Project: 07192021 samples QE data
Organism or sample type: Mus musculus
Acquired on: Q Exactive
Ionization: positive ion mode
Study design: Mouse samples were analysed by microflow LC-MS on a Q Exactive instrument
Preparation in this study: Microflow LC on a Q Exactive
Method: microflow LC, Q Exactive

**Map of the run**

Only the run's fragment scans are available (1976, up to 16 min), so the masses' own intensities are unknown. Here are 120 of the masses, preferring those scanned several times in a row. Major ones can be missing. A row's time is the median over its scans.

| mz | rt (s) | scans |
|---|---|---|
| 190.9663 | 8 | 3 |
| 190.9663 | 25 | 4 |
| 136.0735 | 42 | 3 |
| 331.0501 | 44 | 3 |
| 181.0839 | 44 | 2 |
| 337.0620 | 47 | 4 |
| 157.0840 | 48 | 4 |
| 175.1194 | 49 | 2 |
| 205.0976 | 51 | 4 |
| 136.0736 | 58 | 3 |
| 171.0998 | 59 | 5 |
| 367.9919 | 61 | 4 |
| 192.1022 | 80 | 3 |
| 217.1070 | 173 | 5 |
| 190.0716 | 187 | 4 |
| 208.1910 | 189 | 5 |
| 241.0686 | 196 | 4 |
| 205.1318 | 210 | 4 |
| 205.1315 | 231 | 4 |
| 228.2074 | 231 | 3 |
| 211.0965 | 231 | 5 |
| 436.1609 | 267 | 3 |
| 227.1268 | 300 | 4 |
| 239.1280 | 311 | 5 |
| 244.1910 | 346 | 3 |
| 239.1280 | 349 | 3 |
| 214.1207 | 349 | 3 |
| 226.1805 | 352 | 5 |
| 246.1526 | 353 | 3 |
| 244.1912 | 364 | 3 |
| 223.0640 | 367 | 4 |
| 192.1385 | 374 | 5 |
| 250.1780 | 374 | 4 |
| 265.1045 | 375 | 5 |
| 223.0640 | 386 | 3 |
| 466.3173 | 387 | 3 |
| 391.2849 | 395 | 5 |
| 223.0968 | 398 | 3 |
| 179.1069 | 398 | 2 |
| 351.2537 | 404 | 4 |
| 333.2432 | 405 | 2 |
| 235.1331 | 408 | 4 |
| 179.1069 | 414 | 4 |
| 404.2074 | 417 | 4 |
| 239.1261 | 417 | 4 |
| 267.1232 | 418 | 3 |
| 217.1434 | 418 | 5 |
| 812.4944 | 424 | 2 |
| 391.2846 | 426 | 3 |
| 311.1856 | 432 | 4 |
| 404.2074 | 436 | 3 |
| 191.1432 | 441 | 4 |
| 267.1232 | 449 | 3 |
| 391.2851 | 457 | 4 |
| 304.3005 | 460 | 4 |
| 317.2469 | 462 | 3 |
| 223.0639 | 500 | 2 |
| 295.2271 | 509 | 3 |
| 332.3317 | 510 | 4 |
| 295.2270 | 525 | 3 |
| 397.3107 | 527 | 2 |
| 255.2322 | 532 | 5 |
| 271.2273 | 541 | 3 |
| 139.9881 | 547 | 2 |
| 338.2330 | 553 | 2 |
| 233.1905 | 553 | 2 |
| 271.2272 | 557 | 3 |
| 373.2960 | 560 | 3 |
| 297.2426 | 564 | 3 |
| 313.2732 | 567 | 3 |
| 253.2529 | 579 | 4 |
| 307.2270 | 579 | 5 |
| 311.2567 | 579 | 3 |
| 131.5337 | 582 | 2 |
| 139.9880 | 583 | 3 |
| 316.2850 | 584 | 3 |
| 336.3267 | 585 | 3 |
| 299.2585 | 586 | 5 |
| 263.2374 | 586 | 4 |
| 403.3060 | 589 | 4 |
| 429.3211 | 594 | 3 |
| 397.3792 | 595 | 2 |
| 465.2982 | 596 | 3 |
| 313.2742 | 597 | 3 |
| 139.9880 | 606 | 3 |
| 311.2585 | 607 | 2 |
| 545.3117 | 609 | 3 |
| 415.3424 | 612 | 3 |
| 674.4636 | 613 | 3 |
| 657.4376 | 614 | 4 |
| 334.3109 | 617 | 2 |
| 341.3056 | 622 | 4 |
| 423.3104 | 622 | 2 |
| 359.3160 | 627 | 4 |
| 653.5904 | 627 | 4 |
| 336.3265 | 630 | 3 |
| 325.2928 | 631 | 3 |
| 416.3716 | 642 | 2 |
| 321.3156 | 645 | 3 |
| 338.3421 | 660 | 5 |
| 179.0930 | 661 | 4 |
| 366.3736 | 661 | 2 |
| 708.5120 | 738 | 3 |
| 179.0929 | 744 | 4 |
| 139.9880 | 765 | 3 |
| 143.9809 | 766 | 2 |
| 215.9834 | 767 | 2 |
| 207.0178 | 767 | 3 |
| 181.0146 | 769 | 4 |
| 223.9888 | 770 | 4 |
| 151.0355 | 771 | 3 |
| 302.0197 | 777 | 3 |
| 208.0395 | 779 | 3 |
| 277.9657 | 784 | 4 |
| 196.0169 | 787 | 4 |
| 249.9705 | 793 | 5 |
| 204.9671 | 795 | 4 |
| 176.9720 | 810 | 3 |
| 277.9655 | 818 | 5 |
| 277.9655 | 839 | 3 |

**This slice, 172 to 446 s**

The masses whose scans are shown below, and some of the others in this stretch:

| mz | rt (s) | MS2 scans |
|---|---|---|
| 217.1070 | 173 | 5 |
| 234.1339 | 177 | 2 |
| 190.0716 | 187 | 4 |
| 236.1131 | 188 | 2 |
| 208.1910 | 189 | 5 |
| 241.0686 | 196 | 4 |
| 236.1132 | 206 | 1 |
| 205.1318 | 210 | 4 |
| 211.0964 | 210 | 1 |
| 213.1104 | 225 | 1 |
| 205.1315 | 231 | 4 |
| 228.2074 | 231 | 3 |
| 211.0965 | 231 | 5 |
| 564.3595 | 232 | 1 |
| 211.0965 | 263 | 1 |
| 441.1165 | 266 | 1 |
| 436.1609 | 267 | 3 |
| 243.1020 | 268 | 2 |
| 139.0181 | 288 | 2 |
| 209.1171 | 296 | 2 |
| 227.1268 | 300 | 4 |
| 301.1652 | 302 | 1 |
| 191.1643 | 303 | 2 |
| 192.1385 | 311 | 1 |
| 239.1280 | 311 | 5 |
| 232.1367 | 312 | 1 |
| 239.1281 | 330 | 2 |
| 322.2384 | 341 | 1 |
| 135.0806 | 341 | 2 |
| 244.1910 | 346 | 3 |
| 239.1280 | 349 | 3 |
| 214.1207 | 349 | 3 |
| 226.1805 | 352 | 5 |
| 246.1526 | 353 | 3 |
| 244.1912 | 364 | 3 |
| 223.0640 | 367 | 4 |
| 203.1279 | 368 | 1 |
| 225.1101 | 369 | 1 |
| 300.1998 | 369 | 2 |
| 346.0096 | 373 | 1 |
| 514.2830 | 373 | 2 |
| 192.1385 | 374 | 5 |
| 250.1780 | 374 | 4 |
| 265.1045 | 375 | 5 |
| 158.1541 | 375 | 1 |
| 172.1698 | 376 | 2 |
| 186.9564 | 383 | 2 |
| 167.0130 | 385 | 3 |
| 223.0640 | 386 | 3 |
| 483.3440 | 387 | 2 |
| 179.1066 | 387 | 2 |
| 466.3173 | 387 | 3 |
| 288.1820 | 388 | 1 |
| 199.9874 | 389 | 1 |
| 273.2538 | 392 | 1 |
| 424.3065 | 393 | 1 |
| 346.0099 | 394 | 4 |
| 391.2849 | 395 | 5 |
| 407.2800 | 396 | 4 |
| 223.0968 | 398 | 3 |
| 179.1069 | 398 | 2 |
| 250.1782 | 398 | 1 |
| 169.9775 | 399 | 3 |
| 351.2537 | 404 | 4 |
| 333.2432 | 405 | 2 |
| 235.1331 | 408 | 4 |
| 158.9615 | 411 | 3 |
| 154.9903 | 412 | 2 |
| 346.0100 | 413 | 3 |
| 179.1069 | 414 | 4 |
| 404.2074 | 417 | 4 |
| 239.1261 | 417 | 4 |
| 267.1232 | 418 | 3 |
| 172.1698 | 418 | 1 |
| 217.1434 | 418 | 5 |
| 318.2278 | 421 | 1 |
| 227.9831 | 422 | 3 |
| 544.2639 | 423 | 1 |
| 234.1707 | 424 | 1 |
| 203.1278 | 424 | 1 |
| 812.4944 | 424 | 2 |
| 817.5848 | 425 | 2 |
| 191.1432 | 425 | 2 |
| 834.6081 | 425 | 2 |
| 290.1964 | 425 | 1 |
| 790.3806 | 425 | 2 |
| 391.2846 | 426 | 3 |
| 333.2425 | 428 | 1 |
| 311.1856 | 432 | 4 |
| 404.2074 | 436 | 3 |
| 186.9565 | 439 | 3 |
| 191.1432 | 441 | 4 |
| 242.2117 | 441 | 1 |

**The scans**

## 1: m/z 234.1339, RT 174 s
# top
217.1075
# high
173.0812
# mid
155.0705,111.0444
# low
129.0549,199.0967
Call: The ion is C10H20NO5+.
Annotated peaks: 217.1075 = C10H17O5+ (loss of NH3); 199.0967 = C10H15O4+ (loss of H2O + NH3); 173.0812 = C8H13O4+ (loss of C2H7NO); 155.0705 = C8H11O3+; 129.0549 = C6H9O3+ (loss of C4H11NO2); 111.0444 = C6H7O2+

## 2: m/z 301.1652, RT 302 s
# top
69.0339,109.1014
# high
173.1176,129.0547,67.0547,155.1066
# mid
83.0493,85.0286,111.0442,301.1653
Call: The ion is C15H25O6+.
Annotated peaks: 301.1653 = C15H25O6+ precursor; 173.1176 = C9H17O3+ (loss of C6H8O3); 155.1066 = C9H15O2+ (loss of C6H10O4); 129.0547 = C6H9O3+ (loss of C9H16O3); 111.0442 = C6H7O2+ (loss of C9H18O4); 109.1014 = C8H13+ (loss of C7H12O6); 85.0286 = C4H5O2+; 83.0493 = C5H7O+; 69.0339 = C4H5O+; 67.0547 = C5H7+

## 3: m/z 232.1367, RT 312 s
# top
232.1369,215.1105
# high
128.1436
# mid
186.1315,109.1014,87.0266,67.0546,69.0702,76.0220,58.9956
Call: [M+H]+ of C11H21NO2S; best candidate, uncertain: 2-heptyl-1,3-thiazolidine-4-carboxylic acid, CCCCCCCC1NC(C(=O)O)CS1. Likely class: Carboxylic acids and derivatives.
Annotated peaks: 232.1369 = C11H22NO2S+ precursor; 215.1105 = C11H19O2S+ (loss of NH3); 186.1315 = C10H20NS+ (loss of CH2O2); 128.1436 = C8H18N+ (loss of C3H4O2S); 109.1014 = C8H13+ (loss of C3H9NO2S); 87.0266 = C4H7S+ (loss of C7H15NO2); 76.0220 = C2H6NS+ (loss of C9H16O2); 69.0702 = C5H9+ (loss of C6H13NO2S); 67.0546 = C5H7+ (loss of C6H15NO2S); 58.9956 = C2H3S+ (loss of C9H19NO2)
Chance of each structure for C11H21NO2S [M+H]+: 2-heptyl-1,3-thiazolidine-4-carboxylic acid, CCCCCCCC1NC(C(=O)O)CS1: 0.51; 2-heptan-3-yl-1,3-thiazolidine-4-carboxylic acid, CCCCC(CC)C1NC(C(=O)O)CS1: 0.06; not listed: 0.43

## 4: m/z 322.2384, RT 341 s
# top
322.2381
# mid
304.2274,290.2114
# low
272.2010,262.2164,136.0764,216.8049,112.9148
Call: Ion C19H32NO3+, likely [M+H]+ of C19H31NO3; structure open.
Annotated peaks: 322.2381 = C19H32NO3+ precursor; 304.2274 = C19H30NO2+ (loss of H2O); 290.2114 = C18H28NO2+ (loss of CH4O); 272.2010 = C18H26NO+; 262.2164 = C17H28NO+ (loss of C2H4O2); 136.0764 = C8H10NO+ (loss of C11H22O2)

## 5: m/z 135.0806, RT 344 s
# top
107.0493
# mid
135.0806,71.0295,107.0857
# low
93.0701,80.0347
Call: The ion is C9H11O+.
Annotated peaks: 135.0806 = C9H11O+ precursor; 107.0857 = C8H11+ (loss of CO); 107.0493 = C7H7O+ (loss of C2H4); 93.0701 = C7H9+ (loss of C2H2O)

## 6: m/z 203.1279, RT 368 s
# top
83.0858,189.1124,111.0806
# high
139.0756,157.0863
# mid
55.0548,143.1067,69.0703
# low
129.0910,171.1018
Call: Ion C10H19O4+, likely [M+H]+ of C10H18O4; structure open. Likely class: Fatty Acyls.
Annotated peaks: 189.1124 = C9H17O4+ (loss of CH2); 171.1018 = C9H15O3+ (loss of CH4O); 157.0863 = C8H13O3+ (loss of C2H6O); 143.1067 = C8H15O2+ (loss of C2H4O2); 139.0756 = C8H11O2+; 129.0910 = C7H13O2+ (loss of C3H6O2); 111.0806 = C7H11O+ (loss of C3H8O3); 83.0858 = C6H11+ (loss of C4H8O4); 69.0703 = C5H9+ (loss of C5H10O4); 55.0548 = C4H7+ (loss of C6H12O4)
Chance of each structure for C10H18O4 [M+H]+: 8-ethoxy-8-oxooctanoic acid, CCOC(=O)CCCCCCC(=O)O: 0.18; Dimethyl suberate, COC(=O)CCCCCCC(=O)OC: 0.13; Sebacic acid, O=C(O)CCCCCCCCC(=O)O: 0.09; COC(=O)CCCCCCCC(=O)O: 0.08; not listed: 0.52

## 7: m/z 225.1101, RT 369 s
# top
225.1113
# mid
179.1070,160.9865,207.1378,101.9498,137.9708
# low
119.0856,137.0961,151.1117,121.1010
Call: Elutes with scan 6, and the two masses fit one molecule, C10H18O4, as [M+H]+ there and [M+Na]+ here. The ion is then C10H18NaO4+.

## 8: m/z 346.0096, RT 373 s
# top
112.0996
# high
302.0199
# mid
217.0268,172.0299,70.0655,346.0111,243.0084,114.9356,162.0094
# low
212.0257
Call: Likely iron adduct ion: FeC10H14N2O8+. A better scan would help confirm this.

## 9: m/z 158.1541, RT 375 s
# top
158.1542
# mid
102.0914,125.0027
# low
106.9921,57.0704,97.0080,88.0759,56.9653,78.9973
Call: Ion C9H20NO+, likely [M+H]+ of C9H19NO; structure open.
Annotated peaks: 158.1542 = C9H20NO+ precursor; 102.0914 = C5H12NO+ (loss of C4H8); 88.0759 = C4H10NO+ (loss of C5H10); 57.0704 = C4H9+ (loss of C5H11NO)

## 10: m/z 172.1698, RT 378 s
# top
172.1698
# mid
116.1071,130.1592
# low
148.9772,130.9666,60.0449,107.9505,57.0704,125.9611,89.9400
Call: [M+H]+ of C10H21NO; best candidate, uncertain: N,N-Dibutylacetamide, CCCCN(CCCC)C(C)=O. Likely class: Carboxylic acids and derivatives.
Annotated peaks: 172.1698 = C10H22NO+ precursor; 130.1592 = C8H20N+ (loss of C2H2O); 116.1071 = C6H14NO+ (loss of C4H8); 60.0449 = C2H6NO+ (loss of C8H16); 57.0704 = C4H9+ (loss of C6H13NO)
Chance of each structure for C10H21NO [M+H]+: N,N-Dibutylacetamide, CCCCN(CCCC)C(C)=O: 0.67; not listed: 0.33

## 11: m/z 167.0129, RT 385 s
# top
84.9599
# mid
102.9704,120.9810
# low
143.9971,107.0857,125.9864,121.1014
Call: Reads as inorganic or metal-containing ion.

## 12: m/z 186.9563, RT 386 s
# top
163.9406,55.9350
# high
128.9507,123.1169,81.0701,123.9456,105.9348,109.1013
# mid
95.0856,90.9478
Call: Reads as inorganic or metal-containing ion.

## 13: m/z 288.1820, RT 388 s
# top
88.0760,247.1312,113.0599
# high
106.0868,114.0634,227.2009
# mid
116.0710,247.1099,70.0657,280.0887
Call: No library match. Formula: undetermined. Low-mass fragments fit 116.0710 C5H10NO2+, 113.0599 C6H9O2+, 106.0868 C4H12NO2+, 88.0760 C4H10NO+, 70.0657 C4H8N+. Often a marker: 70.0657 (proline immonium); isomers are possible.

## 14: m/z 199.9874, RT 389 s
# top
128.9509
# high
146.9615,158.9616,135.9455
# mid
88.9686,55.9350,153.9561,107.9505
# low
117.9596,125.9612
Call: Reads as inorganic or metal-containing ion.

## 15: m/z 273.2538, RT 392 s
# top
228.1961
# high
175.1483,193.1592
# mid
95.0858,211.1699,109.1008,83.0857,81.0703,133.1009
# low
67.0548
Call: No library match. Formula candidates: C15H33N2O2+, score 0.31. Neutral losses: C2H7N to 228.1961. Low-mass fragments fit 109.1008 C8H13+, 95.0858 C7H11+, 83.0857 C6H11+, 81.0703 C6H9+, 67.0548 C5H7+.

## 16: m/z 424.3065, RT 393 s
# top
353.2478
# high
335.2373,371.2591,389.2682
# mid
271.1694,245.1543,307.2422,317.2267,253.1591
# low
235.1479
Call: [M+NH4]+ of C24H38O5; best candidate, uncertain: 7-Ketodeoxycholic acid, CC(CCC(=O)O)C1CCC2C3C(=O)CC4CC(O)CCC4(C)C3CC(O)C12C. Likely class: Steroids and steroid derivatives.
Annotated peaks: 389.2682 = C24H37O4+ (loss of H2O + NH3); 371.2591 = C24H35O3+ (loss of 2 H2O + NH3); 353.2478 = C24H33O2+; 335.2373 = C24H31O+; 307.2422 = C23H31+
Chance of each structure for C24H38O5 [M+NH4]+: 7-Ketodeoxycholic acid, CC(CCC(=O)O)C1CCC2C3C(=O)CC4CC(O)CCC4(C)C3CC(O)C12C: 0.64; not listed: 0.36

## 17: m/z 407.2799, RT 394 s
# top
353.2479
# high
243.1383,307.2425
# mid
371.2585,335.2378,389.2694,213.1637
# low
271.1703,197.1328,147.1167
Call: Comes out with scan 16, and the two masses fit one molecule, C24H38O5, as [M+NH4]+ there and [M+H]+ here. Going by this scan only: Neutral formula C24H38O5 ([M+H]+); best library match 3-alpha-7-beta-12-keto, SMILES CC(CCC(=O)O)C1CCC2C3C(O)CC4CC(O)CCC4(C)C3CC(=O)C12C. (Steroids and steroid derivatives).
Annotated peaks: 389.2694 = C24H37O4+ (loss of H2O); 371.2585 = C24H35O3+ (loss of 2 H2O); 353.2479 = C24H33O2+ (loss of 3 H2O); 335.2378 = C24H31O+; 307.2425 = C23H31+; 213.1637 = C16H21+ (loss of C8H18O5); 197.1328 = C15H17+; 147.1167 = C11H15+

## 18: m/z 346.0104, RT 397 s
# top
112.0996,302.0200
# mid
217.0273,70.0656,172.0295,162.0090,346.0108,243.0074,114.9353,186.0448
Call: Likely iron adduct ion: FeC10H14N2O8+. A better scan would help confirm this.

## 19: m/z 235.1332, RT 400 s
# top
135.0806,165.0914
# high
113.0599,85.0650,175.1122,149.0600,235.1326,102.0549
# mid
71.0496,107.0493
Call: Ion C14H19O3+, likely [M+H]+ of C14H18O3; structure open.
Annotated peaks: 235.1326 = C14H19O3+ precursor; 175.1122 = C12H15O+ (loss of C2H4O2); 165.0914 = C10H13O2+ (loss of C4H6O); 149.0600 = C9H9O2+ (loss of C5H10O); 135.0806 = C9H11O+ (loss of C5H8O2); 113.0599 = C6H9O2+ (loss of C8H10O); 107.0493 = C7H7O+ (loss of C7H12O2); 85.0650 = C5H9O+ (loss of C9H10O2); 71.0496 = C4H7O+ (loss of C10H12O2)

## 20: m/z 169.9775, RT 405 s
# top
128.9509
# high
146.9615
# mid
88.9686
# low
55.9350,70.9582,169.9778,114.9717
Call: Reads as inorganic or metal-containing ion.

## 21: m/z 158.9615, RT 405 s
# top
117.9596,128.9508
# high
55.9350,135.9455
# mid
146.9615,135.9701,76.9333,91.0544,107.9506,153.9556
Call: Reads as salt cluster ion.

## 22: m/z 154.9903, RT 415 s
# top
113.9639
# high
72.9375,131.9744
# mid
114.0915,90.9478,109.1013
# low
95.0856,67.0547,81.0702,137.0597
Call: Likely iron adduct ion: FeC4H7N2O+.

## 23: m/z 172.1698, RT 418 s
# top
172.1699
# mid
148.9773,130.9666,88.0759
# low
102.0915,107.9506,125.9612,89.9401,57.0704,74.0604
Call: Ion C10H22NO+, likely [M+H]+ of C10H21NO; structure open.

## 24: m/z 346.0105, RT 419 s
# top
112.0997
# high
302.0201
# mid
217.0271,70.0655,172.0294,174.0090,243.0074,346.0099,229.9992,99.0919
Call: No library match. Formula: undetermined. Neutral losses: CO2 to 302.0201. Low-mass fragments fit 99.0919 C5H11N2+, 70.0655 C4H8N+. Often a marker: 70.0655 (proline immonium); isomers are possible.

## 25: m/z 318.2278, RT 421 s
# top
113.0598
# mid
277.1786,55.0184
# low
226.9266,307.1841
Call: Tentative composition C16H32NO5+.
Annotated peaks: 113.0598 = C6H9O2+; 55.0184 = C3H3O+

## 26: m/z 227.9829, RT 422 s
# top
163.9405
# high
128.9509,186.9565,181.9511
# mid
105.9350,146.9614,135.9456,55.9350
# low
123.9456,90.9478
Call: Reads as inorganic or metal-containing ion.

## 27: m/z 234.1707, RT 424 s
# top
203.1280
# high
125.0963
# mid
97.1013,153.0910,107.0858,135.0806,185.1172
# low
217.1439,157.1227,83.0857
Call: [M+NH4]+ of C11H20O4; best candidate, uncertain: Dimethyl azelate, COC(=O)CCCCCCCC(=O)OC. Likely class: Fatty Acyls.
Annotated peaks: 217.1439 = C11H21O4+ (loss of NH3); 203.1280 = C10H19O4+ (loss of CH5N); 185.1172 = C10H17O3+; 157.1227 = C9H17O2+ (loss of C2H7NO2); 153.0910 = C9H13O2+; 135.0806 = C9H11O+; 125.0963 = C8H13O+; 107.0858 = C8H11+; 97.1013 = C7H13+ (loss of C4H11NO4); 83.0857 = C6H11+ (loss of C5H13NO4)
Chance of each structure for C11H20O4 [M+NH4]+: Dimethyl azelate, COC(=O)CCCCCCCC(=O)OC: 0.52; 10-Methoxy-10-oxodecanoic acid, COC(=O)CCCCCCCCC(=O)O: 0.06; not listed: 0.42

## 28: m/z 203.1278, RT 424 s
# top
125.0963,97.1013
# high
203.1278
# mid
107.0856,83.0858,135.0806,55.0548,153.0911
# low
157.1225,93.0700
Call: The ion is C10H19O4+. Possibly formed in the source.
Annotated peaks: 203.1278 = C10H19O4+ precursor; 157.1225 = C9H17O2+ (loss of CH2O2); 153.0911 = C9H13O2+; 135.0806 = C9H11O+; 125.0963 = C8H13O+ (loss of C2H6O3); 107.0856 = C8H11+; 97.1013 = C7H13+ (loss of C3H6O4); 93.0700 = C7H9+; 83.0858 = C6H11+ (loss of C4H8O4); 55.0548 = C4H7+ (loss of C6H12O4)

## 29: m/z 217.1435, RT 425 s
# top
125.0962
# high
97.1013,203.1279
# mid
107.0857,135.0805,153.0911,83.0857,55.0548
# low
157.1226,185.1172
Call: Likely Dimethyl azelate, COC(=O)CCCCCCCC(=O)OC (C11H20O4, [M+H]+). Likely class: Fatty Acyls.
Annotated peaks: 203.1279 = C10H19O4+ (loss of CH2); 185.1172 = C10H17O3+ (loss of CH4O); 157.1226 = C9H17O2+ (piece *CCCCCCCC(=O)OC); 153.0911 = C9H13O2+; 135.0805 = C9H11O+; 125.0962 = C8H13O+ (loss of C3H8O3); 107.0857 = C8H11+; 97.1013 = C7H13+ (loss of C4H8O4); 83.0857 = C6H11+ (loss of C5H10O4); 55.0548 = C4H7+ (loss of C7H14O4)
Chance of each structure for C11H20O4 [M+H]+: Dimethyl azelate, COC(=O)CCCCCCCC(=O)OC: 0.71; 10-Methoxy-10-oxodecanoic acid, COC(=O)CCCCCCCCC(=O)O: 0.04; not listed: 0.25

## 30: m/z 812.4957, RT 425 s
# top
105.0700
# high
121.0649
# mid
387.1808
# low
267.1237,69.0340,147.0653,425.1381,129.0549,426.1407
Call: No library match. Formula: undetermined. Low-mass fragments fit 147.0653 C6H11O4+, 129.0549 C6H9O3+, 121.0649 C8H9O+, 105.0700 C8H9+, 69.0340 C4H5O+.

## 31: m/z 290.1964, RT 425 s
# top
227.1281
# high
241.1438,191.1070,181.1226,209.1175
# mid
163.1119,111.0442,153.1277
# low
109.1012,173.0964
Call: Ion C14H28NO5+, likely [M+NH4]+ of C14H24O5; structure open.
Annotated peaks: 241.1438 = C13H21O4+; 227.1281 = C12H19O4+; 209.1175 = C12H17O3+; 191.1070 = C12H15O2+; 181.1226 = C11H17O2+; 173.0964 = C12H13O+; 163.1119 = C11H15O+; 153.1277 = C10H17O+ (loss of C4H11NO4); 111.0442 = C6H7O2+; 109.1012 = C8H13+ (loss of C6H15NO5)

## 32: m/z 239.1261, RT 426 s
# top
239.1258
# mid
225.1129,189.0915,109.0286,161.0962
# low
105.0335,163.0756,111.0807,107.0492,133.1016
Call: Appears at about the same time as scan 29, and together they fit one molecule, C11H20O4, as [M+H]+ there and [M+Na]+ here. The ion is then C11H20NaO4+.
Annotated peaks: 239.1258 = C11H20NaO4+ precursor; 161.0962 = C11H13O+; 133.1016 = C10H13+; 111.0807 = C7H11O+ (loss of C4H9NaO3); 109.0286 = C6H5O2+; 107.0492 = C7H7O+; 105.0335 = C7H5O+

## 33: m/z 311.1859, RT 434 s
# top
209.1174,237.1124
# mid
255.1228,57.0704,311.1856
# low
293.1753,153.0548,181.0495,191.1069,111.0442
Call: Ion C17H27O5+, likely [M+H]+ of C17H26O5; structure open.
Annotated peaks: 311.1856 = C17H27O5+ precursor; 293.1753 = C17H25O4+ (loss of H2O); 255.1228 = C13H19O5+ (loss of C4H8); 237.1124 = C13H17O4+ (loss of C4H10O); 209.1174 = C12H17O3+ (loss of C5H10O2); 191.1069 = C12H15O2+ (loss of C5H12O3); 181.0495 = C9H9O4+ (loss of C8H18O); 153.0548 = C8H9O3+ (loss of C9H18O2); 111.0442 = C6H7O2+; 57.0704 = C4H9+

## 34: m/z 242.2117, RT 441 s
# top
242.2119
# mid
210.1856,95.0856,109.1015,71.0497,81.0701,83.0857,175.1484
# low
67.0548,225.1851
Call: The ion is C14H28NO2+.
Annotated peaks: 242.2119 = C14H28NO2+ precursor; 225.1851 = C14H25O2+ (loss of NH3); 210.1856 = C13H24NO+ (loss of CH4O); 175.1484 = C13H19+; 109.1015 = C8H13+ (loss of C6H15NO2); 95.0856 = C7H11+ (loss of C7H17NO2); 83.0857 = C6H11+ (loss of C8H17NO2); 81.0701 = C6H9+ (loss of C8H19NO2); 71.0497 = C4H7O+ (loss of C10H21NO); 67.0548 = C5H7+ (loss of C9H21NO2)

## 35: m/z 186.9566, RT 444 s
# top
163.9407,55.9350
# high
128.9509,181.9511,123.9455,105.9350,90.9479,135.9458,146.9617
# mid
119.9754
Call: Reads as inorganic or metal-containing ion.

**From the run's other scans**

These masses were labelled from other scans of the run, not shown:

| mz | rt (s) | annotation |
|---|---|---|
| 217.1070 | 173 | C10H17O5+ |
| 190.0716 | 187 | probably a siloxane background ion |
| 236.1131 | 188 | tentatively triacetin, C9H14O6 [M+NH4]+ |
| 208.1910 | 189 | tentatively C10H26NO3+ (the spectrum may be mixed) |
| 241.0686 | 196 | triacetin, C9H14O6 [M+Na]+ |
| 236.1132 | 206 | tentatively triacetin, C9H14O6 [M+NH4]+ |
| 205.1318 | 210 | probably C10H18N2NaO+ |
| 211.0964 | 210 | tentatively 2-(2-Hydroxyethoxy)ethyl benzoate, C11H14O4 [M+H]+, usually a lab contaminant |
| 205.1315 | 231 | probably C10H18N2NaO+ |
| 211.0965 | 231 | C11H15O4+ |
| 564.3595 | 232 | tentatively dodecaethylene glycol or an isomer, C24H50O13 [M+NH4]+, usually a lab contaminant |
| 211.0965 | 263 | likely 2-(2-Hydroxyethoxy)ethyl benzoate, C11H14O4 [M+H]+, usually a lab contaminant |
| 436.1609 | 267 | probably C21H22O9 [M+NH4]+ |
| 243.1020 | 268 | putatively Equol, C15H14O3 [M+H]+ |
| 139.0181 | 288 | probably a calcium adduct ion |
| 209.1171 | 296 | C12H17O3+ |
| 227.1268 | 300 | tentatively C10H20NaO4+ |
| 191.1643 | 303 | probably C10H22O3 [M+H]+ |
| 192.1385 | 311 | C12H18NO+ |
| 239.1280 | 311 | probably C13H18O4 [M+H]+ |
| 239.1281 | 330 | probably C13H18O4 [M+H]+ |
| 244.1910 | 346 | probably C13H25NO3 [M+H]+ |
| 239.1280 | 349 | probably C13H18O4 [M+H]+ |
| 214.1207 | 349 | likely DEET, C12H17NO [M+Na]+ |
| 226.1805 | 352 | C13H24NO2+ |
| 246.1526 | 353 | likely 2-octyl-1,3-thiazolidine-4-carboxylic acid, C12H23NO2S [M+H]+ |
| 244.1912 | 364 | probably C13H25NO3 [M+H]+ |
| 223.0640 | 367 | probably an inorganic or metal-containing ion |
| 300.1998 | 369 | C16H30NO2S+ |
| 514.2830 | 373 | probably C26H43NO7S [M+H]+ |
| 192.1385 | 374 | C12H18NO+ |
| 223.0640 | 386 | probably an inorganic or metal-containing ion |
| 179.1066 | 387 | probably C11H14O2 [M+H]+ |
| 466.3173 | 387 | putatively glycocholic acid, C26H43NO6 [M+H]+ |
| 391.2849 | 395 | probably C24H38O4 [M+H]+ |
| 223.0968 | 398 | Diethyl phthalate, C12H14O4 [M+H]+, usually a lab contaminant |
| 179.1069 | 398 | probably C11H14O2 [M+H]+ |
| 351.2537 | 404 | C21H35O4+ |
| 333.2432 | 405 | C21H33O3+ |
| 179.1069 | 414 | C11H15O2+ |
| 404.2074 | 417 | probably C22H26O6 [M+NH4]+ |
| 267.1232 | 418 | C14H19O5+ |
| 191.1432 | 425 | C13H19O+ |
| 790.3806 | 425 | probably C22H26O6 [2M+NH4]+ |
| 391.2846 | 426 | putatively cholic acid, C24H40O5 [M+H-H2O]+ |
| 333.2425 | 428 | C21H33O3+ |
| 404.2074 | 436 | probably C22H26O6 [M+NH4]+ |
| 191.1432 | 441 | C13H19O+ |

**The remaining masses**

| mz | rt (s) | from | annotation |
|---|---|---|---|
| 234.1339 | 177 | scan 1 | C10H20NO5+ |
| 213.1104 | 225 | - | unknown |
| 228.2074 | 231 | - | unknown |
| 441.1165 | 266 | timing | probably [M+Na]+ of the molecule that gives 436.1609 (C21H22O9) |
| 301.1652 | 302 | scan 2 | C15H25O6+ |
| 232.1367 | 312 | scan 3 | tentatively 2-heptyl-1,3-thiazolidine-4-carboxylic acid, C11H21NO2S [M+H]+ |
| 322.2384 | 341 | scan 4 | probably C19H31NO3 [M+H]+ |
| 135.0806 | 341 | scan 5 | C9H11O+ |
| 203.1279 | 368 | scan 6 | probably C10H18O4 [M+H]+ |
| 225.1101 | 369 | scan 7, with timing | probably [M+Na]+ of the molecule that gives 203.1279 (C10H18O4) |
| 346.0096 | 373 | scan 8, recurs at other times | probably an iron adduct ion (perhaps background, or a peak's tail) |
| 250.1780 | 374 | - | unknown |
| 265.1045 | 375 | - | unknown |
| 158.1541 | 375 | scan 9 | probably C9H19NO [M+H]+ |
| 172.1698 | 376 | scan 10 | tentatively N,N-Dibutylacetamide, C10H21NO [M+H]+, usually a lab contaminant |
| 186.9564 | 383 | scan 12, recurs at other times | probably an inorganic or metal-containing ion (perhaps background, or a peak's tail) |
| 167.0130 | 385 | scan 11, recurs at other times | probably an inorganic or metal-containing ion (perhaps background, or a peak's tail) |
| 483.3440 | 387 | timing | probably [M+NH4]+ of the molecule that gives 466.3173 (putatively glycocholic acid) |
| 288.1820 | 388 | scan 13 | unknown |
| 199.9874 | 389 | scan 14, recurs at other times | probably an inorganic or metal-containing ion (perhaps background, or a peak's tail) |
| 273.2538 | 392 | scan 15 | unknown |
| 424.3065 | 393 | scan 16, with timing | tentatively 7-Ketodeoxycholic acid, C24H38O5 [M+NH4]+, though it may just be [M+NH4]+ of the molecule that gives 407.2800 (putatively 3-alpha-7-beta-12-keto) |
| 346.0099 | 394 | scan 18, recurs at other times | probably an iron adduct ion (perhaps background, or a peak's tail) |
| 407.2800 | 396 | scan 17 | putatively 3-alpha-7-beta-12-keto, C24H38O5 [M+H]+ |
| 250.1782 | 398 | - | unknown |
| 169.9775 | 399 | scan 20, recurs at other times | probably an inorganic or metal-containing ion (perhaps background, or a peak's tail) |
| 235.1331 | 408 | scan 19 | probably C14H18O3 [M+H]+ |
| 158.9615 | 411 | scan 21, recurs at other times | probably a salt cluster ion (perhaps background, or a peak's tail) |
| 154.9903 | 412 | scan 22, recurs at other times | probably an iron adduct ion (perhaps background, or a peak's tail) |
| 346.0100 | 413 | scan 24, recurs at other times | unknown (perhaps background, or a peak's tail) |
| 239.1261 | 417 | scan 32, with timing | probably [M+Na]+ of the molecule that gives 217.1434 (likely Dimethyl azelate) |
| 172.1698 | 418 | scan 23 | probably C10H21NO [M+H]+ |
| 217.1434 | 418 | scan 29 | likely Dimethyl azelate, C11H20O4 [M+H]+ |
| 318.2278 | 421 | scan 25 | tentatively C16H32NO5+ |
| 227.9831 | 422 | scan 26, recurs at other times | probably an inorganic or metal-containing ion (perhaps background, or a peak's tail) |
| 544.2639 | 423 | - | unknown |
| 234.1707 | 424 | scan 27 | tentatively Dimethyl azelate, C11H20O4 [M+NH4]+ |
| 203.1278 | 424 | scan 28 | C10H19O4+ |
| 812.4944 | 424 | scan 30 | unknown |
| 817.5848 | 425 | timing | probably [2M+H]+ of the molecule that gives 391.2846 (putatively cholic acid) |
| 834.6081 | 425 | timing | probably [2M+NH4]+ of the molecule that gives 391.2846 (putatively cholic acid) |
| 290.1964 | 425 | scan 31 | probably C14H24O5 [M+NH4]+ |
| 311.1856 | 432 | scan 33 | probably C17H26O5 [M+H]+ |
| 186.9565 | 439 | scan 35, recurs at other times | probably an inorganic or metal-containing ion (perhaps background, or a peak's tail) |
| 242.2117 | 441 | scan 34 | C14H28NO2+ |

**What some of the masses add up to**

- At 267 s, 2 masses probably come from one molecule, C21H22O9: 436.1609 [M+NH4]+ and 441.1165 [M+Na]+.
- At 368 s, 2 masses probably come from one molecule, C10H18O4: 203.1279 [M+H]+ and 225.1101 [M+Na]+.
- At 387 s, 2 masses probably come from one molecule, putatively glycocholic acid (C26H43NO6): 466.3173 [M+H]+ and 483.3440 [M+NH4]+.
- At 418 s, 2 masses probably come from one molecule, likely Dimethyl azelate (C11H20O4): 217.1434 [M+H]+ and 239.1261 [M+Na]+.
- At 426 s, 3 masses probably come from one molecule, putatively cholic acid (C24H40O5): 391.2846 [M+H-H2O]+, 817.5848 [2M+H]+ and 834.6081 [2M+NH4]+.